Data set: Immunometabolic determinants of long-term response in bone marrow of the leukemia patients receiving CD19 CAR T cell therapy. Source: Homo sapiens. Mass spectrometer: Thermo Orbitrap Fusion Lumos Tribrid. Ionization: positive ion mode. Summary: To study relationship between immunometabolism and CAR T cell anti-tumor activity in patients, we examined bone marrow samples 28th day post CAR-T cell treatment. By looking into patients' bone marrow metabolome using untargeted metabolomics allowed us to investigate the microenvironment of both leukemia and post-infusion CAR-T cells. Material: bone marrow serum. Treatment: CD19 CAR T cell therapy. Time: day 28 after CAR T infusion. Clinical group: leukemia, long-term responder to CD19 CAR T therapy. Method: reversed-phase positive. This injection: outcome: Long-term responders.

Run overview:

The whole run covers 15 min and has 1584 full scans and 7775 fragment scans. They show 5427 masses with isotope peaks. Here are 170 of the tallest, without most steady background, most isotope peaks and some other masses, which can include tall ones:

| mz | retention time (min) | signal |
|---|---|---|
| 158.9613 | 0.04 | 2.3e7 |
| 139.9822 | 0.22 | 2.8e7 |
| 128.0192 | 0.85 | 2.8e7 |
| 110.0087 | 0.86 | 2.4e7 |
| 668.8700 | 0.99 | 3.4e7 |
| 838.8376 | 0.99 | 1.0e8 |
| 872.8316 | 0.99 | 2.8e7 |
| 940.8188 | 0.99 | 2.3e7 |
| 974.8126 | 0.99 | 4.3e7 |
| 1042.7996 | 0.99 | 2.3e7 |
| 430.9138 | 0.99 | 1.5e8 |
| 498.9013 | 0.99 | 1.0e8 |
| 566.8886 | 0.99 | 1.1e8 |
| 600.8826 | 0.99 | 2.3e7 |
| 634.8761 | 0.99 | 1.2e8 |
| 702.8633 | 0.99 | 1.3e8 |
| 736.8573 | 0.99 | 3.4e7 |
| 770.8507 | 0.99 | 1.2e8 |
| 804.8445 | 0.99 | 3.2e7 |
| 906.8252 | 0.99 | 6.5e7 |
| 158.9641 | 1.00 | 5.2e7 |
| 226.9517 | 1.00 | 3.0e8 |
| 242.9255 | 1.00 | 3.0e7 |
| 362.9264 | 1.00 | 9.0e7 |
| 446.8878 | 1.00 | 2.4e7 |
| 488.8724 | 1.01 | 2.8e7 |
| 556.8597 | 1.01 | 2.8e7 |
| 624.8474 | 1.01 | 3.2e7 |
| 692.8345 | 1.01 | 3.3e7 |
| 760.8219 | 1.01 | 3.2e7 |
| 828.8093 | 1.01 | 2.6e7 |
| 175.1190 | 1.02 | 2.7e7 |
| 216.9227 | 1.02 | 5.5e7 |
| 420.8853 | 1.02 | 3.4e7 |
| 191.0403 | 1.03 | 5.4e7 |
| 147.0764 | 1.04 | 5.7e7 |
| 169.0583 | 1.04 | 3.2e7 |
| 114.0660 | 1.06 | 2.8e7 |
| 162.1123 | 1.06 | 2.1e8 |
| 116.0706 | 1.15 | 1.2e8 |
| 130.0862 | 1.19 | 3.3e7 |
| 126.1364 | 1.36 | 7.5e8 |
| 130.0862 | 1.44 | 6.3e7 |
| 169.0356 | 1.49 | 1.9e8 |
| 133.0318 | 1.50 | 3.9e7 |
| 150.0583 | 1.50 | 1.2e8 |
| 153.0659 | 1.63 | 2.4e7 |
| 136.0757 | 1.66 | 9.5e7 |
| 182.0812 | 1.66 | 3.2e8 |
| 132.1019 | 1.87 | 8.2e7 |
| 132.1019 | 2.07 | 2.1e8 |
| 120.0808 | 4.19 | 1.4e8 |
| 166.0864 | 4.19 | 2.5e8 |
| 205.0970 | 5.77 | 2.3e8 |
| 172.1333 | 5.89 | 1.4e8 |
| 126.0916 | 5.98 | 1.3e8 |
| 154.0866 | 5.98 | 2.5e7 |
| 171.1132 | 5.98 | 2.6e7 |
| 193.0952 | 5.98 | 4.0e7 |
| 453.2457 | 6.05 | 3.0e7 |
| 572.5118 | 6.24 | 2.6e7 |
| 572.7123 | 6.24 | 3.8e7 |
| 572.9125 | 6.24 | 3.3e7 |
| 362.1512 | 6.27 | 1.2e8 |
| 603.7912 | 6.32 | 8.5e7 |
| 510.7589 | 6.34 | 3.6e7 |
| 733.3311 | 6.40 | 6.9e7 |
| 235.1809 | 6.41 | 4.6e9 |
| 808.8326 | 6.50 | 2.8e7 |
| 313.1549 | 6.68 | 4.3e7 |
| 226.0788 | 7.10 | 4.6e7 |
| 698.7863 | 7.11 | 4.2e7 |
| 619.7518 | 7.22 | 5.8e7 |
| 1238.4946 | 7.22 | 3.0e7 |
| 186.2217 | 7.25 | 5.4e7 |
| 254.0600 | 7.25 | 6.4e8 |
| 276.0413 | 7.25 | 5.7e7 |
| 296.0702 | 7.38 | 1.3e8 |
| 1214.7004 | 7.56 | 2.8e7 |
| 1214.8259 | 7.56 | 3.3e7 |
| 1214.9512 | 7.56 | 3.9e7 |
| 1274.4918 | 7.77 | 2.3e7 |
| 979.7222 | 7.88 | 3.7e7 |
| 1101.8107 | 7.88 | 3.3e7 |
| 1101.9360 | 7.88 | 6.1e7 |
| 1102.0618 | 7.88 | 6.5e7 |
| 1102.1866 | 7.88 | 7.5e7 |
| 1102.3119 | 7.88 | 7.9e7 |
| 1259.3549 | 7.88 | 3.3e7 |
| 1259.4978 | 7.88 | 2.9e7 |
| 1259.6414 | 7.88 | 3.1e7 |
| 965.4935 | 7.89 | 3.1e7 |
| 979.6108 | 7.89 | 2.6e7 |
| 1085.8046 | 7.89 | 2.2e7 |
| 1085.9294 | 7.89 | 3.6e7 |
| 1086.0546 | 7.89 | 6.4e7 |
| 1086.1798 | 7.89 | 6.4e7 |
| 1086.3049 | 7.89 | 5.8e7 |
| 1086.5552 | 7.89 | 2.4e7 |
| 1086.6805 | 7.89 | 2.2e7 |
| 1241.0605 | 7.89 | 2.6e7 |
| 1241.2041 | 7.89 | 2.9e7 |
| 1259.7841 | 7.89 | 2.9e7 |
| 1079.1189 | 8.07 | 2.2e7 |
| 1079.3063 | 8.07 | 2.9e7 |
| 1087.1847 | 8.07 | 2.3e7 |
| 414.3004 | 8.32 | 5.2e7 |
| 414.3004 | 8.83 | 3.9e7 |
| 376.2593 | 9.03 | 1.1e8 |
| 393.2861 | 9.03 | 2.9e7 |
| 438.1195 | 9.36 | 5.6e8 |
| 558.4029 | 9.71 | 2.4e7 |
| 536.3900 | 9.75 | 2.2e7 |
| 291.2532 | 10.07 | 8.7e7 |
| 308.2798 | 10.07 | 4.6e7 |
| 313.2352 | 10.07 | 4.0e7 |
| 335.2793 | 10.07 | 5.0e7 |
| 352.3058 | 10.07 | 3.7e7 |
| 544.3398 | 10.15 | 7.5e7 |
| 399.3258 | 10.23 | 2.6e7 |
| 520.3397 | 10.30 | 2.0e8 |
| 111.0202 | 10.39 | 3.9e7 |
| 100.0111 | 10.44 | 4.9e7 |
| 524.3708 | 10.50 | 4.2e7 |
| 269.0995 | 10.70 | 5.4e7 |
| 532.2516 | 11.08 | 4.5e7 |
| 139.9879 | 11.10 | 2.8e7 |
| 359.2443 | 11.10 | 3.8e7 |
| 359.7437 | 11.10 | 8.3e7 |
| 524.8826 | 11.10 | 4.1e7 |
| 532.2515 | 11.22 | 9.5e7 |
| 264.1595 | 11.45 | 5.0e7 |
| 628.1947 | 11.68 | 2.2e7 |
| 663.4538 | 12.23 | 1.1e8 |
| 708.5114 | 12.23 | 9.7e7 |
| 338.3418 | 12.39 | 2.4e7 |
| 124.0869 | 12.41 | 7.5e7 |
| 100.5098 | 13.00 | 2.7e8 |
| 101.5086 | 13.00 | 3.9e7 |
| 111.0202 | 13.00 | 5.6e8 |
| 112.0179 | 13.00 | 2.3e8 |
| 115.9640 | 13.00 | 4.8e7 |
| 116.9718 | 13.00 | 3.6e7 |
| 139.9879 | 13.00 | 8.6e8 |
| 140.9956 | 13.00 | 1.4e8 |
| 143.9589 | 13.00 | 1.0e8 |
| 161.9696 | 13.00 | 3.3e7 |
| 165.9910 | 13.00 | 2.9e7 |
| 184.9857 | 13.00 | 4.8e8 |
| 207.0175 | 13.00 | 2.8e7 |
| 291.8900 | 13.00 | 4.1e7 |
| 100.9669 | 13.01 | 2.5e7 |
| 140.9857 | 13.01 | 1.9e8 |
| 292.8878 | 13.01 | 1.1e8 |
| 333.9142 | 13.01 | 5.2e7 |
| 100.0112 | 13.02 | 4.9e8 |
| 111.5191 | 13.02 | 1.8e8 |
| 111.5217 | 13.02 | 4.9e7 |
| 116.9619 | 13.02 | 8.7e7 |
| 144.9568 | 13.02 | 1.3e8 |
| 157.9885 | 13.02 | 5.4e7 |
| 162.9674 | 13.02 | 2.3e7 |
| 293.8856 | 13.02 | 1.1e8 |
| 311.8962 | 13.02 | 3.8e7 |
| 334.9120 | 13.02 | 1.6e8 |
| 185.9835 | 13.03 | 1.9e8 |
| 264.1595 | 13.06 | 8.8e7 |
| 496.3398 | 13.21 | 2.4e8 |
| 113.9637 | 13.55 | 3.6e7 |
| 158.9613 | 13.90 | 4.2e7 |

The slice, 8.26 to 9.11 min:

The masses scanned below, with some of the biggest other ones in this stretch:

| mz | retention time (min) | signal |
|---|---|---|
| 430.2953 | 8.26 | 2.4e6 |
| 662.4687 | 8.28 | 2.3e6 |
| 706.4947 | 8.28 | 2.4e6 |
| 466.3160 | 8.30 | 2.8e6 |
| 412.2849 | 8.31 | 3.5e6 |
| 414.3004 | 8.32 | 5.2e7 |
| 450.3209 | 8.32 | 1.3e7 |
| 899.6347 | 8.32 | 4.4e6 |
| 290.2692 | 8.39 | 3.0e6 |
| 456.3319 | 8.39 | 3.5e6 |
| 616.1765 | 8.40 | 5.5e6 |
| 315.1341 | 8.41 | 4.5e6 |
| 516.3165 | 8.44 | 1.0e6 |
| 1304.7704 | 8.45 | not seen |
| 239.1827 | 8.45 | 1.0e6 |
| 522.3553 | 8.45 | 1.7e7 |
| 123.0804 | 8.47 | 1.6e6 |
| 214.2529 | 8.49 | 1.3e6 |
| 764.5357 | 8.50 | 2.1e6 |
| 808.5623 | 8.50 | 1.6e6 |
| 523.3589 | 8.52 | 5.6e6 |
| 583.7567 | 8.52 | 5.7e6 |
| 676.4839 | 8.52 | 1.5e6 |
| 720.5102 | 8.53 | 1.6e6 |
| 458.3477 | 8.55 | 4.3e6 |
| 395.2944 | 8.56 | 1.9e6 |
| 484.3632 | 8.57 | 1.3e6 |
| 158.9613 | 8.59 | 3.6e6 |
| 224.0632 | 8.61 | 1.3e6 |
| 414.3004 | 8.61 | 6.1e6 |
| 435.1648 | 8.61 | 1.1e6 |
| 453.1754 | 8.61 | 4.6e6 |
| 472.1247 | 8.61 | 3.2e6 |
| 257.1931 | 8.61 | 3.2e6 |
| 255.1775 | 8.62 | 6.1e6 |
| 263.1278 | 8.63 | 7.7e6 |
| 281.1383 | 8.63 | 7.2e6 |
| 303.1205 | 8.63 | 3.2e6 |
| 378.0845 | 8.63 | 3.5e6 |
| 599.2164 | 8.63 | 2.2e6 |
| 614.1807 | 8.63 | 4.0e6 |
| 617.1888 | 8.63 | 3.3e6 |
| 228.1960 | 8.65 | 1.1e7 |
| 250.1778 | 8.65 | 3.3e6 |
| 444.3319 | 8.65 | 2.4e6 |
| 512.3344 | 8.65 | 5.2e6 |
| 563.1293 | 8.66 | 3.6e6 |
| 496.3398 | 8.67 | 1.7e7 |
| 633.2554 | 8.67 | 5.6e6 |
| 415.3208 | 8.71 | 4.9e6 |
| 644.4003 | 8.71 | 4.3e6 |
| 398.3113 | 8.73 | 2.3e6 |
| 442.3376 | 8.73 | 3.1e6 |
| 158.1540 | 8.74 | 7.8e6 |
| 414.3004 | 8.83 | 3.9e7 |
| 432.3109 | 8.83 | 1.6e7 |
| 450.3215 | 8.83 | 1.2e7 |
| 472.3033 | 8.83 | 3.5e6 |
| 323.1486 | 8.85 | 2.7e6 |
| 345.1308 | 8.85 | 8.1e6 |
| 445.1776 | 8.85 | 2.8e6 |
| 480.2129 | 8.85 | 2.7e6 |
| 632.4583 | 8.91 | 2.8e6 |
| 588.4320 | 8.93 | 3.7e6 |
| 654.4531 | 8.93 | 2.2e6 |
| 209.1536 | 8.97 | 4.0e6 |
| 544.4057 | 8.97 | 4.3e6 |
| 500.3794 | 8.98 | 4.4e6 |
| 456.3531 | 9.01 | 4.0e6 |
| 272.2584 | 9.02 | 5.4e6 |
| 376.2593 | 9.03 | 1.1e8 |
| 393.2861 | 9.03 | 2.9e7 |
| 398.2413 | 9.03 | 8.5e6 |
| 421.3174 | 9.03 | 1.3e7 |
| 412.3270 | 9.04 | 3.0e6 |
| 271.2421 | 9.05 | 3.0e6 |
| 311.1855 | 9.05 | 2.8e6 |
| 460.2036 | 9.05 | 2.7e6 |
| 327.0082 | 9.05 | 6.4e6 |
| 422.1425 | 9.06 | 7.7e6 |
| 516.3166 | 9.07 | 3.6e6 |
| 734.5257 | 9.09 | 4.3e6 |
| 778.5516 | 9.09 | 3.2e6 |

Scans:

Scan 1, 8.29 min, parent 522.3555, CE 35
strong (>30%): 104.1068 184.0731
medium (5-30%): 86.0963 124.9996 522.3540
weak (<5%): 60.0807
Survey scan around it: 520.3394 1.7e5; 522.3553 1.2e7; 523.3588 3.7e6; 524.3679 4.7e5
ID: lysophosphatidylcholine; LPC 18:1; C26H52NO7P; [M+H]+.
Peaks: 522.3540: precursor; 184.0731: C5H15NO4P+; 124.9996: C2H6O4P+; 104.1068: C5H14NO+; 86.0963: C5H12N+; 60.0807: C3H10N+

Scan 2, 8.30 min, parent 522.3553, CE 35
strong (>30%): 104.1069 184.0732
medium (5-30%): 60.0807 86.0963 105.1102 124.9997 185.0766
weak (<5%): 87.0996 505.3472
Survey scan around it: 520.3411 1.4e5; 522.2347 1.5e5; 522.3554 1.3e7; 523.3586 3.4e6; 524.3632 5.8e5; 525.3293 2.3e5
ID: LPC 18:1, C26H52NO7P, [M+H]+; lysophosphatidylcholine by its class-specific fragments.
Peaks: 184.0732: C5H15NO4P+; 124.9997: C2H6O4P+; 104.1069: C5H14NO+; 86.0963: C5H12N+; 60.0807: C3H10N+

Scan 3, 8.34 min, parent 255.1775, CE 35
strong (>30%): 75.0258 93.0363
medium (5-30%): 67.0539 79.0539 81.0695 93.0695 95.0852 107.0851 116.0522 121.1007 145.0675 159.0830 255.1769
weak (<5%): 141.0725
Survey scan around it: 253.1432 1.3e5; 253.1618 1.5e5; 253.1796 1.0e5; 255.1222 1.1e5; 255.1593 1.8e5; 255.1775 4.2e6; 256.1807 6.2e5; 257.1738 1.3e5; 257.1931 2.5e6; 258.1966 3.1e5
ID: Precursor ion composition C15H27OS+; no structure assigned.
Peaks: 255.1769: precursor; 159.0830: C8H15OS+ loss of C7H12; 145.0675: C7H13OS+; 141.0725: C8H13S+; 121.1007: C9H13+; 107.0851: C8H11+; 95.0852: C7H11+; 93.0695: C7H9+; 93.0363: C3H9OS+; 81.0695: C6H9+; 79.0539: C6H7+; 75.0258: C3H7S+; 67.0539: C5H7+

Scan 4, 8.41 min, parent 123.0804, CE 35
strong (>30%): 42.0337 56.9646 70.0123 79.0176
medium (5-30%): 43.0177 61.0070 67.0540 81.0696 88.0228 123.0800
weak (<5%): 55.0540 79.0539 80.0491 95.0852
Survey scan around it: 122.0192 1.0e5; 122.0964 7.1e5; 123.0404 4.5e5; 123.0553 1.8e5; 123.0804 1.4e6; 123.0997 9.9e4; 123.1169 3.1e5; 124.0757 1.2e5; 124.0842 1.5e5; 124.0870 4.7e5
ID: C8H11O+; most likely C8H10O as [M+H]+. No structure assigned. Some main peaks are unassigned, so the spectrum may be mixed.

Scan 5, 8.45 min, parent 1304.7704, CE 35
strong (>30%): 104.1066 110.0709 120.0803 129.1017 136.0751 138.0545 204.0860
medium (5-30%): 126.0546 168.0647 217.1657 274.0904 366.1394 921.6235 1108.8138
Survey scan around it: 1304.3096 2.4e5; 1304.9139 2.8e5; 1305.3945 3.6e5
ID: Low-mass fragments fit 168.0647 C8H10NO3+, 138.0545 C7H8NO2+, 136.0751 C8H10NO+, 129.1017 C6H13N2O+, 126.0546 C6H8NO2+, 120.0803 C8H10N+, 110.0709 C5H8N3+, 104.1066 C5H14NO+. Often a marker: 136.0751 (tyrosine immonium), 120.0803 (phenylalanine immonium), 110.0709 (histidine immonium); isomers are possible.

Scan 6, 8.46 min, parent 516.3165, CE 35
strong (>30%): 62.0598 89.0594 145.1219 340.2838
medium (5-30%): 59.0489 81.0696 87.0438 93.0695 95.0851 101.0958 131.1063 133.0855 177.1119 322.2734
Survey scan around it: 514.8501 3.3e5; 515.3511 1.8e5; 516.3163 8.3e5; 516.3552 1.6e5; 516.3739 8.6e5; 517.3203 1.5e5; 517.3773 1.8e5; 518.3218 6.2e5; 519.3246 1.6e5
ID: Ion formula C26H46NO9+; adduct and structure open.
Peaks: 340.2838: C20H38NO3+; 322.2734: C20H36NO2+; 177.1119: C8H17O4+; 145.1219: C8H17O2+; 133.0855: C6H13O3+; 131.1063: C7H15O2+; 101.0958: C6H13O+; 95.0851: C7H11+; 93.0695: C7H9+; 89.0594: C4H9O2+; 87.0438: C4H7O2+; 81.0696: C6H9+; 62.0598: C2H8NO+; 59.0489: C3H7O+

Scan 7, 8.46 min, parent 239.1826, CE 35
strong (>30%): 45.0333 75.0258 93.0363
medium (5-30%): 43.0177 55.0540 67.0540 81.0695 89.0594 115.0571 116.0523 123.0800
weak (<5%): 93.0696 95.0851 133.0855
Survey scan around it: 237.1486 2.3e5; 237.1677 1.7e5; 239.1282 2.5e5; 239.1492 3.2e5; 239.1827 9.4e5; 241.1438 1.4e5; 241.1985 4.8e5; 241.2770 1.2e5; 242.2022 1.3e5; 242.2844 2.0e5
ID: Low-mass fragments fit 81.0695 C6H9+, 67.0540 C5H7+, 55.0540 C4H7+.

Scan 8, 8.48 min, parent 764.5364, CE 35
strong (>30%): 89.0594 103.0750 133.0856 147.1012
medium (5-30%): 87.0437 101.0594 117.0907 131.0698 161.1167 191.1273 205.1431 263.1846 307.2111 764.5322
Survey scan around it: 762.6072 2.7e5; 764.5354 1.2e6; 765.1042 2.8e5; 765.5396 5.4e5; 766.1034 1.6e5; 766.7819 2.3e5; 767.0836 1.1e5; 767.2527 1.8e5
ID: Low-mass fragments fit 161.1167 C8H17O3+, 147.1012 C7H15O3+, 133.0856 C6H13O3+, 131.0698 C6H11O3+, 117.0907 C6H13O2+, 103.0750 C5H11O2+, 101.0594 C5H9O2+, 89.0594 C4H9O2+, 87.0437 C4H7O2+. Often a marker: 133.0856 (polyethylene glycol unit), 89.0594 (polyethylene glycol unit); isomers are possible.

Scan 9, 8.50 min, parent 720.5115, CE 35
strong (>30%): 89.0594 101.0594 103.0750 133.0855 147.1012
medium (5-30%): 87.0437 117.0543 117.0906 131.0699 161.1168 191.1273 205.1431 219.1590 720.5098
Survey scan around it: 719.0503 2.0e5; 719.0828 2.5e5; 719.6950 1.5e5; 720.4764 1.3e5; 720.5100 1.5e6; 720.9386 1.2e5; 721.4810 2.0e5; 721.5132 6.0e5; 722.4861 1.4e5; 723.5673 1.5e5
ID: Best ion formula, uncertain: C34H74NO14+.
Peaks: 720.5098: precursor; 219.1590: C11H23O4+; 205.1431: C10H21O4+; 191.1273: C9H19O4+; 161.1168: C8H17O3+; 147.1012: C7H15O3+; 133.0855: C6H13O3+; 131.0699: C6H11O3+; 117.0906: C6H13O2+; 117.0543: C5H9O3+; 103.0750: C5H11O2+; 101.0594: C5H9O2+; 89.0594: C4H9O2+; 87.0437: C4H7O2+

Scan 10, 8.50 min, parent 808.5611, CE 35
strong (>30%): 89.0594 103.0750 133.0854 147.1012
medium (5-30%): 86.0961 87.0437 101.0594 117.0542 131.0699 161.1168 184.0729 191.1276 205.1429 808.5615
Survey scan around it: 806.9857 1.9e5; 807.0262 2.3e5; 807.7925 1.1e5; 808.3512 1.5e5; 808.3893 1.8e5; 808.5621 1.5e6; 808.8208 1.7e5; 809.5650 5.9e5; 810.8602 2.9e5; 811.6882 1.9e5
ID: Low-mass fragments fit 161.1168 C8H17O3+, 147.1012 C7H15O3+, 133.0854 C6H13O3+, 131.0699 C6H11O3+, 117.0542 C5H9O3+, 103.0750 C5H11O2+, 101.0594 C5H9O2+, 89.0594 C4H9O2+, 87.0437 C4H7O2+, 86.0961 C5H12N+. Often a marker: 133.0854 (polyethylene glycol unit), 89.0594 (polyethylene glycol unit); isomers are possible.

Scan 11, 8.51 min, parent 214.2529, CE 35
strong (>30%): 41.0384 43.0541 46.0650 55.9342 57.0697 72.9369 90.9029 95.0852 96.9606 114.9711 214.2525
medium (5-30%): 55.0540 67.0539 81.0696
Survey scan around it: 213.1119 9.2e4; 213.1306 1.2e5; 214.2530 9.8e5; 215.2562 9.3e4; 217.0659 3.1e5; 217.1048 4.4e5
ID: Tentatively N,N-Dimethyldodecylamine, CCCCCCCCCCCCN(C)C or a related isomer (C14H31N, [M+H]+).

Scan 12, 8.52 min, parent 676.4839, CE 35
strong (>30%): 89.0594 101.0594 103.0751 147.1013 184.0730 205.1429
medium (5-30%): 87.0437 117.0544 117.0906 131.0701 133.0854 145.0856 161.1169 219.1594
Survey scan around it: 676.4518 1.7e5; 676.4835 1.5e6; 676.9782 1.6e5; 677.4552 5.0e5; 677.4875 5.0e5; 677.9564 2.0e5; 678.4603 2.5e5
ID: Low-mass fragments fit 161.1169 C8H17O3+, 147.1013 C7H15O3+, 145.0856 C7H13O3+, 133.0854 C6H13O3+, 131.0701 C6H11O3+, 117.0906 C6H13O2+, 117.0544 C5H9O3+, 103.0751 C5H11O2+, 101.0594 C5H9O2+, 89.0594 C4H9O2+, 87.0437 C4H7O2+. Often a marker: 133.0854 (polyethylene glycol unit), 89.0594 (polyethylene glycol unit); isomers are possible.

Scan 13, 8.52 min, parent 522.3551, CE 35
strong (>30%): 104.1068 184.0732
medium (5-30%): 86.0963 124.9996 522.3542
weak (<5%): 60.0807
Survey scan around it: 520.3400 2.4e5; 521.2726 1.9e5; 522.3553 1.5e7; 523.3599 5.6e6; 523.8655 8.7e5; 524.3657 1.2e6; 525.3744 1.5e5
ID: Level 3: LPC 18:1 | C26H52NO7P | [M+H]+. Double-bond position and branching are not determined.
Peaks: 522.3542: precursor; 184.0732: C5H15NO4P+; 124.9996: C2H6O4P+; 104.1068: C5H14NO+; 86.0963: C5H12N+; 60.0807: C3H10N+

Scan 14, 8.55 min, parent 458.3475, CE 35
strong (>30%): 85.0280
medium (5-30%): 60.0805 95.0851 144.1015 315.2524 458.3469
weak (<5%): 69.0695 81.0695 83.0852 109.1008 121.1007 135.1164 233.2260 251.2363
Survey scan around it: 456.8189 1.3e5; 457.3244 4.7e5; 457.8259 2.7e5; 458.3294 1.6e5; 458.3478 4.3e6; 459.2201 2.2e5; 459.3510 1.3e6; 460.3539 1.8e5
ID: Level 3: CAR 18:1;O2 | C25H47NO6 | [M+H]+. The places of the oxygens and of any double bond are not determined.
Peaks: 458.3469: precursor; 315.2524: C18H35O4+; 144.1015: C7H14NO2+; 95.0851: C7H11+; 85.0280: C4H5O2+; 81.0695: C6H9+; 60.0805: C3H10N+

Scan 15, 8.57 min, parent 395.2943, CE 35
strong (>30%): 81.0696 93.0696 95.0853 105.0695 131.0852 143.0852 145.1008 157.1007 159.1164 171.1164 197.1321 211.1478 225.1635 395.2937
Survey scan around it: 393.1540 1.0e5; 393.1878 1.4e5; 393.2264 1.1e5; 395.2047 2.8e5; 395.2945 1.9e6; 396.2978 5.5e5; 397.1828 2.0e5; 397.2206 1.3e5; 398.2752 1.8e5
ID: Ion formula C27H39O2+; adduct and structure open. Class: Steroids and steroid derivatives.
Peaks: 395.2937: precursor; 225.1635: C17H21+; 211.1478: C16H19+; 197.1321: C15H17+; 171.1164: C13H15+; 159.1164: C12H15+; 157.1007: C12H13+; 145.1008: C11H13+; 143.0852: C11H11+; 131.0852: C10H11+; 105.0695: C8H9+; 95.0853: C7H11+; 93.0696: C7H9+; 81.0696: C6H9+

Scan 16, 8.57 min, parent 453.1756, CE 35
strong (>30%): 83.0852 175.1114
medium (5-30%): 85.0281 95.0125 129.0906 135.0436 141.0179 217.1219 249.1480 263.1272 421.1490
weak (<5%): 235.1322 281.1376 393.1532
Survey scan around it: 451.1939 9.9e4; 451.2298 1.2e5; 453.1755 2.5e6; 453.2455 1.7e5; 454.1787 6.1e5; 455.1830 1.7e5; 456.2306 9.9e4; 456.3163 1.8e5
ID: Ion formula C22H29O10+; adduct and structure open. Class: Benzene and substituted derivatives.
Peaks: 421.1490: C21H25O9+ loss of CH4O; 281.1376: C15H21O5+; 263.1272: C15H19O4+; 249.1480: C15H21O3+; 217.1219: C14H17O2+; 175.1114: C12H15O+; 141.0179: C6H5O4+; 135.0436: C8H7O2+; 129.0906: C7H13O2+; 95.0125: C5H3O2+; 85.0281: C4H5O2+; 83.0852: C6H11+

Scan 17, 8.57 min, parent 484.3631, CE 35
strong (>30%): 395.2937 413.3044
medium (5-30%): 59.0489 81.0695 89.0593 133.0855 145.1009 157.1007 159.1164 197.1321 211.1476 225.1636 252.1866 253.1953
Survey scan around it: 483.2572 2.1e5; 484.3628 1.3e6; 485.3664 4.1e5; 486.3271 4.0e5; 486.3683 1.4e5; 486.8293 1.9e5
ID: Best ion formula, uncertain: C27H50NO6+. Class: Steroids and steroid derivatives.
Peaks: 413.3044: C27H41O3+; 395.2937: C27H39O2+; 252.1866: C19H24+•; 225.1636: C17H21+; 211.1476: C16H19+; 197.1321: C15H17+; 159.1164: C12H15+; 157.1007: C12H13+; 145.1009: C11H13+; 81.0695: C6H9+; 59.0489: C3H7O+
Structure candidates for C27H46O6 [M+NH4]+, most likely first: CC(CCCC(C)C1CCC2C3C(O)CC4CC(O)C(O)CC4(C)C3CC(O)C12C)C(=O)O, p=15%; CC(CCCC(C)C1CCC2C3C(O)C(O)C4CC(O)CCC4(C)C3CC(O)C12C)C(=O)O, p=6%; CC(CCCC(C)C1C(O)CC2C3C(O)CC4CC(O)CCC4(C)C3CC(O)C21C)C(=O)O, p=3%; something else, p=76%

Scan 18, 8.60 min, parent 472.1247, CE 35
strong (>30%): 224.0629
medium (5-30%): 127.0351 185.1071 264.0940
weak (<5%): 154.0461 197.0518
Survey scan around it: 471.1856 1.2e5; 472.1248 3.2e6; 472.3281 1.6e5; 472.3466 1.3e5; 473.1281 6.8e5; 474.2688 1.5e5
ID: Best ion formula, uncertain: C22H20F2N5O3S+. Another ion of the same compound would help confirm this.
Peaks: 264.0940: C13H12F2N3O+; 224.0629: C10H8F2N3O+; 127.0351: C7H5F2+

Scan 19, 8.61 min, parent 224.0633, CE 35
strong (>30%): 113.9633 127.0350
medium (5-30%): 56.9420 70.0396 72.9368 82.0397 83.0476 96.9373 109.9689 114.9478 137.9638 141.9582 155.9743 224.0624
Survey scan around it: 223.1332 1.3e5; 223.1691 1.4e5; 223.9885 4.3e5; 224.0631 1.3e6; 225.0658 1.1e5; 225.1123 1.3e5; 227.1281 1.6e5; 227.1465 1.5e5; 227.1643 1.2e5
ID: Appears at about the same time as scan 18, which has this ion among its fragments, so it may be a piece broken off in the ion source. From this scan alone: Tentatively 1-(2,4-difluorophenyl)-2-(1,2,4-triazol-1-yl)ethanone, O=C(Cn1cncn1)c1ccc(F)cc1F or a related isomer (C10H7F2N3O, [M+H]+). Class: Organooxygen compounds.
Peaks: 224.0624: precursor; 127.0350: C7H5F2+ loss of C3H3N3O; 82.0397: C3H4N3+
Structure candidates for C10H7F2N3O [M+H]+, most likely first: 1-(2,4-difluorophenyl)-2-(1,2,4-triazol-1-yl)ethanone, O=C(Cn1cncn1)c1ccc(F)cc1F, p=29%; 1-(2,5-difluorophenyl)-2-(1,2,4-triazol-1-yl)ethanone, O=C(Cn1cncn1)c1cc(F)ccc1F, p=11%; 1-(2,6-difluorophenyl)-2-(1,2,4-triazol-1-yl)ethanone, O=C(Cn1cncn1)c1c(F)cccc1F, p=3%; something else, p=57%

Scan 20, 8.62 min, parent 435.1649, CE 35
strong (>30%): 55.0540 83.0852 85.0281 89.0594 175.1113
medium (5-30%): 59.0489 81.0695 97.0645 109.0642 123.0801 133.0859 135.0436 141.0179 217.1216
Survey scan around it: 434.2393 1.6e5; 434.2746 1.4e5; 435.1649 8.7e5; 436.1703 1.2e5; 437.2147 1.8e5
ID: Best ion formula, uncertain: C22H27O9+. Another ion of the same compound would help confirm this.
Peaks: 217.1216: C14H17O2+; 175.1113: C12H15O+; 141.0179: C6H5O4+; 135.0436: C8H7O2+; 133.0859: C6H13O3+; 123.0801: C8H11O+; 109.0642: C7H9O+; 97.0645: C6H9O+; 89.0594: C4H9O2+; 85.0281: C4H5O2+; 83.0852: C6H11+; 81.0695: C6H9+; 59.0489: C3H7O+; 55.0540: C4H7+

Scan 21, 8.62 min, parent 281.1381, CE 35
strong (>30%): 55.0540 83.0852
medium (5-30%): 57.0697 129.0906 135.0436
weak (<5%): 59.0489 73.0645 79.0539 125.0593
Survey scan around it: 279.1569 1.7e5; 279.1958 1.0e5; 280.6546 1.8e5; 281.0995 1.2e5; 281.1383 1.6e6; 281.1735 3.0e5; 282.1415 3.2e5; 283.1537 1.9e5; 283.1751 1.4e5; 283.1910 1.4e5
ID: Tentatively 3-(4-carboxy-4-methylpentoxy)-4-methylbenzoic acid, Cc1ccc(C(=O)O)cc1OCCCC(C)(C)C(=O)O or a related isomer (C15H20O5, [M+H]+). Class: Benzene and substituted derivatives.
Peaks: 135.0436: C8H7O2+; 129.0906: C7H13O2+; 83.0852: C6H11+; 73.0645: C4H9O+; 57.0697: C4H9+; 55.0540: C4H7+
Structure candidates for C15H20O5 [M+H]+, most likely first: 3-(4-carboxy-4-methylpentoxy)-4-methylbenzoic acid, Cc1ccc(C(=O)O)cc1OCCCC(C)(C)C(=O)O, p=40%; something else, p=60%

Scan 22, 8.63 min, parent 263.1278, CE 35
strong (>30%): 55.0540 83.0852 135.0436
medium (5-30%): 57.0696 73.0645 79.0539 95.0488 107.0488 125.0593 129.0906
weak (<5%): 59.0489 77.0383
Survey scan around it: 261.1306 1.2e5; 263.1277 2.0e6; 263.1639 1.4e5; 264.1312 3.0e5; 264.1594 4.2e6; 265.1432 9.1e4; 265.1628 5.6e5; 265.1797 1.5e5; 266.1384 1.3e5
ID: Comes out with scan 21, and together they fit one molecule, C15H20O5, as [M+H]+ there and [M+H-H2O]+ here. The ion is then C15H19O4+.
Peaks: 135.0436: C8H7O2+; 129.0906: C7H13O2+; 125.0593: C7H9O2+; 107.0488: C7H7O+; 95.0488: C6H7O+; 83.0852: C6H11+; 79.0539: C6H7+; 73.0645: C4H9O+; 57.0696: C4H9+; 55.0540: C4H7+

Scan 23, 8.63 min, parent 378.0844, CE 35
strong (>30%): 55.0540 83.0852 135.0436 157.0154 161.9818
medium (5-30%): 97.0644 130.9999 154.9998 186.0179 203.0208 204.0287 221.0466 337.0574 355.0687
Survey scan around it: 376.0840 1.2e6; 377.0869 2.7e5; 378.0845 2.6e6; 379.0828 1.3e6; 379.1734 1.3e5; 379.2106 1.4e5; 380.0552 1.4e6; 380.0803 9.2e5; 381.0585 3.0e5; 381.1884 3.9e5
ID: Best ion formula, uncertain: C13H17N5NaO5S+. Another ion of the same compound would help confirm this.
Peaks: 337.0574: C11H14N4NaO5S+ loss of C2H3N; 161.9818: C2H5NNaO4S+; 135.0436: C8H7O2+; 97.0644: C6H9O+; 83.0852: C6H11+; 55.0540: C4H7+

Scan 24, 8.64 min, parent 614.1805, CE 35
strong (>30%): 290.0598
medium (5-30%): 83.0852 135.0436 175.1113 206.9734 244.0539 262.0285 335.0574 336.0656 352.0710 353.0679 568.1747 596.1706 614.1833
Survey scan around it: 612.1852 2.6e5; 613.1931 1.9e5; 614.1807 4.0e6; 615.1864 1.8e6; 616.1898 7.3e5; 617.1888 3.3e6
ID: C24H27F3N7O9+ fits the precursor's mass; [M+H]+ of C24H26F3N7O9. Structure not assigned.
Peaks: 614.1833: precursor; 596.1706: C24H25F3N7O8+ loss of H2O; 568.1747: C23H25F3N7O7+ loss of CH2O2; 135.0436: C8H7O2+; 83.0852: C6H11+

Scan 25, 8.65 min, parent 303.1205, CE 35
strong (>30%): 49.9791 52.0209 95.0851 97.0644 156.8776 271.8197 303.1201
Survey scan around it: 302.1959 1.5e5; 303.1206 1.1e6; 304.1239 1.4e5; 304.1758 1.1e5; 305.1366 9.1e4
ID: Appears at about the same time as scan 21, and together they fit one molecule, C15H20O5, as [M+H]+ there and [M+Na]+ here. The ion is then C15H20NaO5+.

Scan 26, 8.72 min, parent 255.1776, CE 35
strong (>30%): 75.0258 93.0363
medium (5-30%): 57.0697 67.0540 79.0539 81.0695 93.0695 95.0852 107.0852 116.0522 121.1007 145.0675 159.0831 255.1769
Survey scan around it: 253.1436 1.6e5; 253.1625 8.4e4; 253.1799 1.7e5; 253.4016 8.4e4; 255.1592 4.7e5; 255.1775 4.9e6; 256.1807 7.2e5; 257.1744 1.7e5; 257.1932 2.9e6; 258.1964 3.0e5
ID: Ranked ion formulas (unconfirmed): C15H27OS+ 0.90. Assuming C15H27OS+: assigned product ions: 159.0831 C8H15OS+, 145.0675 C7H13OS+, 121.1007 C9H13+, 107.0852 C8H11+, 95.0852 C7H11+, 93.0695 C7H9+, 93.0363 C3H9OS+, 81.0695 C6H9+, 79.0539 C6H7+, 75.0258 C3H7S+, 67.0540 C5H7+, 57.0697 C4H9+.

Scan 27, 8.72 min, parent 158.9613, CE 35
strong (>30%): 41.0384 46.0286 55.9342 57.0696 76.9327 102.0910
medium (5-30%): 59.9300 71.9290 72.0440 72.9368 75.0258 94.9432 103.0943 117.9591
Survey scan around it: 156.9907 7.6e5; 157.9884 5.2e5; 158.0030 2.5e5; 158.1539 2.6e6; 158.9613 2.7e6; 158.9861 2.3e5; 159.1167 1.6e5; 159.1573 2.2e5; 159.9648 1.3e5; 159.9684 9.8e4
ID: Likely salt cluster ion. A better scan would help confirm this.

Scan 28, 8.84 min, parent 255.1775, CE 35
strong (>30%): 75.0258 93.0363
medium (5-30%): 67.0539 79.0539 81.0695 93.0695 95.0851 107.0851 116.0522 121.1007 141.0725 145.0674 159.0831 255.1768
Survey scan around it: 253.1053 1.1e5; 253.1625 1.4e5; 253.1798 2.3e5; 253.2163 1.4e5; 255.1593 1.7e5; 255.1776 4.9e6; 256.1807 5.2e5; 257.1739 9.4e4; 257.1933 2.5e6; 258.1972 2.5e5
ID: Ranked ion formulas (unconfirmed): C15H27OS+ 0.80. Assuming C15H27OS+: assigned ions: 159.0831 C8H15OS+, 145.0674 C7H13OS+, 141.0725 C8H13S+, 121.1007 C9H13+, 107.0851 C8H11+, 95.0851 C7H11+, 93.0695 C7H9+, 93.0363 C3H9OS+, 81.0695 C6H9+, 79.0539 C6H7+, 75.0258 C3H7S+, 67.0539 C5H7+.

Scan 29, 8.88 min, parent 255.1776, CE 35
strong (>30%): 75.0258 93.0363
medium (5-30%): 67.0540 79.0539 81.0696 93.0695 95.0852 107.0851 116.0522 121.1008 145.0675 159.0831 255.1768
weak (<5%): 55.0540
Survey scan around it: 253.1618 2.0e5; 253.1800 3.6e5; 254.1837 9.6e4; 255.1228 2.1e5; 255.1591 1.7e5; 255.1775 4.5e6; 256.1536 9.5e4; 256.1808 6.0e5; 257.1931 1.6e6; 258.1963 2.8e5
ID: Ranked ion formulas (unconfirmed): C15H27OS+ 0.90. Assuming C15H27OS+: peaks explained: 159.0831 C8H15OS+, 145.0675 C7H13OS+, 121.1008 C9H13+, 107.0851 C8H11+, 95.0852 C7H11+, 93.0695 C7H9+, 93.0363 C3H9OS+, 81.0696 C6H9+, 79.0539 C6H7+, 75.0258 C3H7S+, 67.0540 C5H7+, 55.0540 C4H7+.

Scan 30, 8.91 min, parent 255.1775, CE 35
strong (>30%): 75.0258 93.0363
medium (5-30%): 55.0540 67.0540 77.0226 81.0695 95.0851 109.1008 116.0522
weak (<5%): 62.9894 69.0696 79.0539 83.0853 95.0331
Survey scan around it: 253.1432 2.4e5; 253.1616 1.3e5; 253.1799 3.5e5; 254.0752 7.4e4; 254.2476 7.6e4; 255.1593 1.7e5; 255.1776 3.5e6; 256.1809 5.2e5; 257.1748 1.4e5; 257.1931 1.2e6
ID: Ranked ion formulas (unconfirmed): C15H27OS+ 0.81. Assuming C15H27OS+: fragments: 109.1008 C8H13+, 95.0851 C7H11+, 93.0363 C3H9OS+, 81.0695 C6H9+, 75.0258 C3H7S+, 67.0540 C5H7+, 55.0540 C4H7+.

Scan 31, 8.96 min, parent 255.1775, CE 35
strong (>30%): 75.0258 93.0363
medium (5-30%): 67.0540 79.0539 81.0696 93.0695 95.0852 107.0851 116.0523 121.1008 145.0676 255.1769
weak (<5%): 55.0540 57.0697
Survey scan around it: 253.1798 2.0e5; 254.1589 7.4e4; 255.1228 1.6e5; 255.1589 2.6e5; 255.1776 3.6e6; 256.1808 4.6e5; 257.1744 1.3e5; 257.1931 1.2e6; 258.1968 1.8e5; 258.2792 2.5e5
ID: Ranked ion formulas (unconfirmed): C15H27OS+ 0.88. Assuming C15H27OS+: assigned ions: 145.0676 C7H13OS+, 121.1008 C9H13+, 107.0851 C8H11+, 95.0852 C7H11+, 93.0695 C7H9+, 93.0363 C3H9OS+, 81.0696 C6H9+, 79.0539 C6H7+, 75.0258 C3H7S+, 67.0540 C5H7+, 57.0697 C4H9+.

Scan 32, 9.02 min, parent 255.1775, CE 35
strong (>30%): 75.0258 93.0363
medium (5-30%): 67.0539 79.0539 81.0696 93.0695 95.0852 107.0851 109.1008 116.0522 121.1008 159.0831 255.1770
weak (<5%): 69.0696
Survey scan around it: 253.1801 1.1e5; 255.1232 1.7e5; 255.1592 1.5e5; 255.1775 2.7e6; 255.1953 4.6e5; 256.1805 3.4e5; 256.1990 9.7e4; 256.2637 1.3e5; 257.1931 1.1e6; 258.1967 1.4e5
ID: Ranked ion formulas (unconfirmed): C15H27OS+ 0.45. Low-mass fragments fit 121.1008 C9H13+, 109.1008 C8H13+, 107.0851 C8H11+, 95.0852 C7H11+, 93.0695 C7H9+, 81.0696 C6H9+, 79.0539 C6H7+, 67.0539 C5H7+.

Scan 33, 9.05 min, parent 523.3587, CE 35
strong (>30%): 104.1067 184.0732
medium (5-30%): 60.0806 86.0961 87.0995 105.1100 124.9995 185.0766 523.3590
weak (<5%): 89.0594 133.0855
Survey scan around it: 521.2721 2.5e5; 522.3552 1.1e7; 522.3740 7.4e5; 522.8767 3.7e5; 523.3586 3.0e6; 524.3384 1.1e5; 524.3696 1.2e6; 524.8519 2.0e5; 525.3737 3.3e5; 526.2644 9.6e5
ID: Ion formula C26H53NO7P+; adduct and structure open. Class: Glycerophospholipids. What was isolated is the M+1 isotope of that ion.

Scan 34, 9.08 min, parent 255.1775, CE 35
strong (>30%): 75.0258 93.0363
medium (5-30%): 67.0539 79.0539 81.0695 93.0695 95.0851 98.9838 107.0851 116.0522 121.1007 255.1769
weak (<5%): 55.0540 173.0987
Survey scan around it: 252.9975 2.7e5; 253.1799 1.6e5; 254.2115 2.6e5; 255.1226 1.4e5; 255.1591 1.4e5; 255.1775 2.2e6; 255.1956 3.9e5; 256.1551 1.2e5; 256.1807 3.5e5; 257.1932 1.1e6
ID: Ranked ion formulas (unconfirmed): C15H27OS+ 0.65. Assuming C15H27OS+: fragment formulas: 173.0987 C9H17OS+, 121.1007 C9H13+, 107.0851 C8H11+, 95.0851 C7H11+, 93.0695 C7H9+, 93.0363 C3H9OS+, 81.0695 C6H9+, 79.0539 C6H7+, 75.0258 C3H7S+, 67.0539 C5H7+, 55.0540 C4H7+.

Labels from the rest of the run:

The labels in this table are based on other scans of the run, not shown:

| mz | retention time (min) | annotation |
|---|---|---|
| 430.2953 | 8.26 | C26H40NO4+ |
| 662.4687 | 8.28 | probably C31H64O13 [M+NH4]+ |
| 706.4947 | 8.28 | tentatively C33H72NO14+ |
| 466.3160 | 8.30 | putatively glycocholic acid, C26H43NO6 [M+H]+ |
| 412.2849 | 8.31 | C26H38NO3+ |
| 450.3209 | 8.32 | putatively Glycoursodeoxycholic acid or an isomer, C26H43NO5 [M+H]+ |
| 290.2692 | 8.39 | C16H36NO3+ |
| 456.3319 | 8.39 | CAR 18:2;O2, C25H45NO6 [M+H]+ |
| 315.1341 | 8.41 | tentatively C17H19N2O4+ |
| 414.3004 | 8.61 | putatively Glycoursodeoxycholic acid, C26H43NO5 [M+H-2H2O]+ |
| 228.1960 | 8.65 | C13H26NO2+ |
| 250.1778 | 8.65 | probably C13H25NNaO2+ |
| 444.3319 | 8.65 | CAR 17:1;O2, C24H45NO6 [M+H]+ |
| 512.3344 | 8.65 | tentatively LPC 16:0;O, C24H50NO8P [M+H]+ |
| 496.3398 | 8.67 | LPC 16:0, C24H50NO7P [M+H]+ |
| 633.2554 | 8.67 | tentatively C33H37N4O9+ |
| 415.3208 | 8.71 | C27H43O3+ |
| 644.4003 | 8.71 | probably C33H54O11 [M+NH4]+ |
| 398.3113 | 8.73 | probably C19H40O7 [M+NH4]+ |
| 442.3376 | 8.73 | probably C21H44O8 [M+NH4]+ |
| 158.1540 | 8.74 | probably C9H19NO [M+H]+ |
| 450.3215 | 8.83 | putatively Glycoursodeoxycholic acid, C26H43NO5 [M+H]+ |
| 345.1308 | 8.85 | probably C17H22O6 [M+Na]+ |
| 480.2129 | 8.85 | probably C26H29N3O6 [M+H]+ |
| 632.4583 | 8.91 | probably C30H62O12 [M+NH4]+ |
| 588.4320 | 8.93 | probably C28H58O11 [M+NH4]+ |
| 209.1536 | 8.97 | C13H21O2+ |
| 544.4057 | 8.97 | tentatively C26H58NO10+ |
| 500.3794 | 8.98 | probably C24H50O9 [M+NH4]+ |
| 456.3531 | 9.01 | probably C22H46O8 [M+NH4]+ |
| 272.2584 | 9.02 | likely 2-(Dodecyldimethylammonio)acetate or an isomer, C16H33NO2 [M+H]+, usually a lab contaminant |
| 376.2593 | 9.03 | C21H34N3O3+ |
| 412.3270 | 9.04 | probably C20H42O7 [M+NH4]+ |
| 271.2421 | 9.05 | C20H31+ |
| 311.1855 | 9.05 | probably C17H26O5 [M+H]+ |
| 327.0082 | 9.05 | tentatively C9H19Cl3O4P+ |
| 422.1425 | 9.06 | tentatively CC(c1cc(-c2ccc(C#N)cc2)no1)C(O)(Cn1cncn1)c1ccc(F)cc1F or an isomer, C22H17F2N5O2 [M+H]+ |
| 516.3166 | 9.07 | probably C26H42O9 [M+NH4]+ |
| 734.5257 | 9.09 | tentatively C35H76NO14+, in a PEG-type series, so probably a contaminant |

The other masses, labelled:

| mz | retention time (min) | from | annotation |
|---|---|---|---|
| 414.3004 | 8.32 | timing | probably [M+H-2H2O]+ of the molecule that gives 450.3209 (putatively Glycoursodeoxycholic acid or an isomer) |
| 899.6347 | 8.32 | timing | probably [2M+H]+ of the molecule that gives 450.3209 (putatively Glycoursodeoxycholic acid or an isomer) |
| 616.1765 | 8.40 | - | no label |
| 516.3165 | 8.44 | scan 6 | C26H46NO9+ |
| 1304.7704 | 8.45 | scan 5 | no label |
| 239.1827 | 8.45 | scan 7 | no label |
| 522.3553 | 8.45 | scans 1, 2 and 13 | LPC 18:1, C26H52NO7P [M+H]+ |
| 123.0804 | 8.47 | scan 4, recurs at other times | probably C8H10O [M+H]+ (the spectrum may be mixed) (perhaps background, or a peak's tail) |
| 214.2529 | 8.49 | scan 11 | tentatively N,N-Dimethyldodecylamine or an isomer, C14H31N [M+H]+, usually a lab contaminant |
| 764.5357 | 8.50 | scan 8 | no label |
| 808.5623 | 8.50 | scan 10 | no label |
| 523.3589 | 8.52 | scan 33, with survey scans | probably an isotope peak of 522.3553 |
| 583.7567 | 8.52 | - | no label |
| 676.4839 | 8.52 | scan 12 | no label |
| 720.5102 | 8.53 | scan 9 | tentatively C34H74NO14+ |
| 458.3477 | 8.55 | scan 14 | CAR 18:1;O2, C25H47NO6 [M+H]+ |
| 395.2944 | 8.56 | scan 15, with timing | C27H39O2+, probably an in-source fragment of the molecule that gives 484.3632 (tentatively C27H50NO6+) |
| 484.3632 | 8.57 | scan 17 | tentatively C27H50NO6+ |
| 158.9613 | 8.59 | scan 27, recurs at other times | probably a salt cluster ion (perhaps background, or a peak's tail) |
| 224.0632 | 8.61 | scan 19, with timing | tentatively 1-(2,4-difluorophenyl)-2-(1,2,4-triazol-1-yl)ethanone or an isomer, C10H7F2N3O [M+H]+, though it may just be an in-source fragment of the molecule that gives 472.1247 (tentatively C22H20F2N5O3S+) |
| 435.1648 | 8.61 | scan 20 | tentatively C22H27O9+ |
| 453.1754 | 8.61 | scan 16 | C22H29O10+ |
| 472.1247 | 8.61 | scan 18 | tentatively C22H20F2N5O3S+ |
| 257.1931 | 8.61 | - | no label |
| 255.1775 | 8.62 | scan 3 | C15H27OS+ |
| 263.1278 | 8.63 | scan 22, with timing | probably [M+H-H2O]+ of the molecule that gives 281.1383 (C15H20O5) |
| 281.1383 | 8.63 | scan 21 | tentatively 3-(4-carboxy-4-methylpentoxy)-4-methylbenzoic acid or an isomer, C15H20O5 [M+H]+ |
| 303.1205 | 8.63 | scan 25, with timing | probably [M+Na]+ of the molecule that gives 281.1383 (C15H20O5) |
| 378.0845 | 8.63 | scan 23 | tentatively C13H17N5NaO5S+ |
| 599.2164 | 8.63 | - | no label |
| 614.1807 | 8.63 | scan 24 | probably C24H26F3N7O9 [M+H]+ |
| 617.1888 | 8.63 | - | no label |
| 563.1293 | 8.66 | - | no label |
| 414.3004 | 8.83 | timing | probably [M+H-2H2O]+ of the molecule that gives 450.3215 (putatively Glycoursodeoxycholic acid) |
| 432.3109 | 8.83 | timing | probably [M+H-H2O]+ of the molecule that gives 450.3215 (putatively Glycoursodeoxycholic acid) |
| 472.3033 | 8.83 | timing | probably [M+Na]+ of the molecule that gives 450.3215 (putatively Glycoursodeoxycholic acid) |
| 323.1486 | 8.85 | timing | probably [M+H]+ of the molecule that gives 345.1308 (C17H22O6) |
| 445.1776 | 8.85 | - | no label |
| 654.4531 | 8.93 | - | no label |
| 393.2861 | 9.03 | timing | probably [M+NH4]+ of the molecule that gives 376.2593 (C21H33N3O3) |
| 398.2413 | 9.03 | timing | probably [M+Na]+ of the molecule that gives 376.2593 (C21H33N3O3) |
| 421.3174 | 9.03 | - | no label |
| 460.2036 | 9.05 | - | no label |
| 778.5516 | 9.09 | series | likely a PEG-type polymer or detergent, in a series 44.026 Da apart in neutral mass |

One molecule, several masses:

- At 8.32 min, 3 masses probably come from one molecule, putatively Glycoursodeoxycholic acid or an isomer (C26H43NO5): 450.3209 [M+H]+, 414.3004 [M+H-2H2O]+ and 899.6347 [2M+H]+.
- At 8.63 min, 3 masses probably come from one molecule, tentatively 3-(4-carboxy-4-methylpentoxy)-4-methylbenzoic acid or an isomer (C15H20O5): 281.1383 [M+H]+, 303.1205 [M+Na]+ and 263.1278 [M+H-H2O]+.
- At 8.83 min, 4 masses probably come from one molecule, putatively Glycoursodeoxycholic acid (C26H43NO5): 450.3215 [M+H]+, 472.3033 [M+Na]+, 432.3109 [M+H-H2O]+ and 414.3004 [M+H-2H2O]+.
- At 8.85 min, 2 masses probably come from one molecule, C17H22O6: 345.1308 [M+Na]+ and 323.1486 [M+H]+.
- At 9.03 min, 3 masses probably come from one molecule, C21H33N3O3: 376.2593 [M+H]+, 398.2413 [M+Na]+ and 393.2861 [M+NH4]+.